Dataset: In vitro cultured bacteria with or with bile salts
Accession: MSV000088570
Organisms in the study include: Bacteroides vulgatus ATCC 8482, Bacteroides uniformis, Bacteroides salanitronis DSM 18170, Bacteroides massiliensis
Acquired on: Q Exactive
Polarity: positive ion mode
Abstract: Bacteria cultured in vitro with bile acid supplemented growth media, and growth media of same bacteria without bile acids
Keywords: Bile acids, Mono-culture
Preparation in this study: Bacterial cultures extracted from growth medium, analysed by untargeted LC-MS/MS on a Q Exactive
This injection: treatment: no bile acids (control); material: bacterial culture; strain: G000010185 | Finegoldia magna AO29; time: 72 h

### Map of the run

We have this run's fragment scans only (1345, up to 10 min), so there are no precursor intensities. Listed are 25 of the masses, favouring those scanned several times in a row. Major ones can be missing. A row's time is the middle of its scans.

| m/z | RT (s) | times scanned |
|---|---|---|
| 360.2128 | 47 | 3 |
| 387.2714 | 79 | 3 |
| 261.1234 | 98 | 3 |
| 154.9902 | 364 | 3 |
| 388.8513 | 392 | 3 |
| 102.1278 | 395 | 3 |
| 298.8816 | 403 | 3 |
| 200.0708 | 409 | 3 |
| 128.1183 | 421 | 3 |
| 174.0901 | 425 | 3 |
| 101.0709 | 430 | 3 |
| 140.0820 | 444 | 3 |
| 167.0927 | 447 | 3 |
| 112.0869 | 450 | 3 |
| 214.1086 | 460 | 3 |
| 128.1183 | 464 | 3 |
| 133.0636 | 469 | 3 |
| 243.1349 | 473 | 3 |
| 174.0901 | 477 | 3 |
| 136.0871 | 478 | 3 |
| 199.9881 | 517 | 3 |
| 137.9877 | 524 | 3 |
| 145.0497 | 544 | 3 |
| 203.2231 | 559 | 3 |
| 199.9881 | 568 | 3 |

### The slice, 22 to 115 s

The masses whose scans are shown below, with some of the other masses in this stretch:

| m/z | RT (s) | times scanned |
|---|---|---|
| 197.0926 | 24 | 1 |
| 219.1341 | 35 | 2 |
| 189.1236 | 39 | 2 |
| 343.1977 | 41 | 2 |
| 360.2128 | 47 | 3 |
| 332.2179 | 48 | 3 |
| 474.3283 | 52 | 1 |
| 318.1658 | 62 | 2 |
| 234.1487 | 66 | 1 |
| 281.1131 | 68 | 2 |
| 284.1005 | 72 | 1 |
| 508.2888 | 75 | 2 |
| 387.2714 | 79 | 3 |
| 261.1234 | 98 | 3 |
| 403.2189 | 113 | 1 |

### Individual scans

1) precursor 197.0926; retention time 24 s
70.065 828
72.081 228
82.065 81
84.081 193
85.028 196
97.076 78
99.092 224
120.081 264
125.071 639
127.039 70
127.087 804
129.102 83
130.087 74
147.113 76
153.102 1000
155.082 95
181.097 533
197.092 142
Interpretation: Best ion formula, uncertain: C9H13N2O3+. May be an in-source fragment. (p = 0.80).
Annotated peaks: 197.092: precursor; 155.082: C7H11N2O2+ (loss of C2H2O); 153.102: C8H13N2O+ (loss of CO2); 130.087: C6H12NO2+ (loss of C3HNO); 127.087: C6H11N2O+ (loss of C3H2O2); 127.039: C6H7O3+ (loss of C3H6N2); 125.071: C6H9N2O+ (loss of C3H4O2); 120.081: C8H10N+ (loss of CH3NO3); 99.092: C5H11N2+ (loss of C4H2O3); 97.076: C5H9N2+; 85.028: C4H5O2+; 84.081: C5H10N+; 82.065: C5H8N+; 72.081: C4H10N+; 70.065: C4H8N+

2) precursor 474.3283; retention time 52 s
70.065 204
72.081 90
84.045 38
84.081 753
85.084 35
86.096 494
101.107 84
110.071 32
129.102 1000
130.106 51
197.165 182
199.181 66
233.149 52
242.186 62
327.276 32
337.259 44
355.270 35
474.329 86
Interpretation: C22H44N5O6+; most likely C22H43N5O6 as [M+H]+. No structure assigned. (p = 0.98).
Annotated peaks: 474.329: precursor; 242.186: C12H24N3O2+; 199.181: C11H23N2O+; 197.165: C11H21N2O+; 129.102: C6H13N2O+; 101.107: C5H13N2+; 86.096: C5H12N+; 84.081: C5H10N+; 72.081: C4H10N+; 70.065: C4H8N+

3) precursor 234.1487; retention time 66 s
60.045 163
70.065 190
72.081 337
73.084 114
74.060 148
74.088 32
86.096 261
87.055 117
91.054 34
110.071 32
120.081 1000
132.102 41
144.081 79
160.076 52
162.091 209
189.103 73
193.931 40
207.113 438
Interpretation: Composition C14H20NO2+; not identified further. (p = 0.92).
Annotated peaks: 162.091: C10H12NO+ (loss of C4H8O); 160.076: C10H10NO+ (loss of C4H10O); 144.081: C10H10N+ (loss of C4H10O2); 132.102: C6H14NO2+; 120.081: C8H10N+; 86.096: C5H12N+; 74.060: C3H8NO+; 72.081: C4H10N+; 70.065: C4H8N+; 60.045: C2H6NO+

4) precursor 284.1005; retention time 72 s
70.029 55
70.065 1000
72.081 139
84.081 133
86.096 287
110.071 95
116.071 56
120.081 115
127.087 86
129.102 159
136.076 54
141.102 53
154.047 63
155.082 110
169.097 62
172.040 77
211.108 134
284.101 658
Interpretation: Composition C13H15N3NaO3+; not identified further. This ion alone may not settle the call. (p = 0.97).
Annotated peaks: 284.101: precursor; 172.040: C10H6NO2+; 169.097: C8H13N2O2+; 155.082: C7H11N2O2+; 154.047: C5H9NNaO3+; 141.102: C7H13N2O+; 136.076: C8H10NO+; 127.087: C6H11N2O+; 120.081: C8H10N+; 116.071: C5H10NO2+; 110.071: C5H8N3+; 86.096: C5H12N+; 84.081: C5H10N+; 72.081: C4H10N+; 70.065: C4H8N+; 70.029: C3H4NO+

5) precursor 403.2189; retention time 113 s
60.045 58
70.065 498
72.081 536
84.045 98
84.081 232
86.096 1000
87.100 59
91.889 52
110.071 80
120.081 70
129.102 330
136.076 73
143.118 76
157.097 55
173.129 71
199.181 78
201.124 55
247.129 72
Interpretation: C17H31N4O7+; most likely C17H30N4O7 as [M+H]+. No structure assigned. (p = 0.92).
Annotated peaks: 247.129: C10H19N2O5+; 201.124: C9H17N2O3+; 199.181: C11H23N2O+; 173.129: C8H17N2O2+; 157.097: C7H13N2O2+; 143.118: C7H15N2O+; 136.076: C8H10NO+; 129.102: C6H13N2O+; 120.081: C8H10N+; 110.071: C5H8N3+; 86.096: C5H12N+; 84.081: C5H10N+; 84.045: C4H6NO+; 72.081: C4H10N+; 70.065: C4H8N+; 60.045: C2H6NO+

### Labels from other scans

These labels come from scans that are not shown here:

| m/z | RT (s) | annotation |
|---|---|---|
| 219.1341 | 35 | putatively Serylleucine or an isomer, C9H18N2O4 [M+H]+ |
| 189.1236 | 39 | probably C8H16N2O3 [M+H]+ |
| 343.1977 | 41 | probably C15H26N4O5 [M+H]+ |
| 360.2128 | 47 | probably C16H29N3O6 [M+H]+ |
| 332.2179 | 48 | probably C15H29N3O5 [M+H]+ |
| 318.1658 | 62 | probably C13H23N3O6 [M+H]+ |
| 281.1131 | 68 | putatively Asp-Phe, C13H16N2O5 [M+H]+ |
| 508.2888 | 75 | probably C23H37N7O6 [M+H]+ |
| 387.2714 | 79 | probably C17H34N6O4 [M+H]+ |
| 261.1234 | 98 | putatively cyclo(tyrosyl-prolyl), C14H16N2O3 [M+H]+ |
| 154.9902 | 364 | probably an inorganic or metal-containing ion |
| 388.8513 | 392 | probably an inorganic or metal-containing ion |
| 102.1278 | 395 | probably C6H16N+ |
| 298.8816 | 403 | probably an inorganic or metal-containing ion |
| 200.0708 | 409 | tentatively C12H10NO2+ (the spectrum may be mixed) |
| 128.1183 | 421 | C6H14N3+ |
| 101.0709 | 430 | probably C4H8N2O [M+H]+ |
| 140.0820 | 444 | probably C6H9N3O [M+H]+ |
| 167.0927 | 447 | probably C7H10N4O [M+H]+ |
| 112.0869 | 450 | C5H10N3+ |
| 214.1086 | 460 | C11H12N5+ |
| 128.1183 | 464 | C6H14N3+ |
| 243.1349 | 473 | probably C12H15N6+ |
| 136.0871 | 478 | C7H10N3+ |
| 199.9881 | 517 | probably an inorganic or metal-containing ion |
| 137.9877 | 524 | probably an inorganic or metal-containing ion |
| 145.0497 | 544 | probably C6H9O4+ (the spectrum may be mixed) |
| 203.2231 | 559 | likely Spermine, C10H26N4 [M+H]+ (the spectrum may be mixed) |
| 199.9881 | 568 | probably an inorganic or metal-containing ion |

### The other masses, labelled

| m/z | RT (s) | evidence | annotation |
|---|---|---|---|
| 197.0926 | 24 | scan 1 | tentatively C9H13N2O3+ |
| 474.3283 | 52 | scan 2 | probably C22H43N5O6 [M+H]+ |
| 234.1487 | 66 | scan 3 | C14H20NO2+ |
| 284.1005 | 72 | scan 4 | probably C13H15N3NaO3+ |
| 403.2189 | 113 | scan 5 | probably C17H30N4O7 [M+H]+ |
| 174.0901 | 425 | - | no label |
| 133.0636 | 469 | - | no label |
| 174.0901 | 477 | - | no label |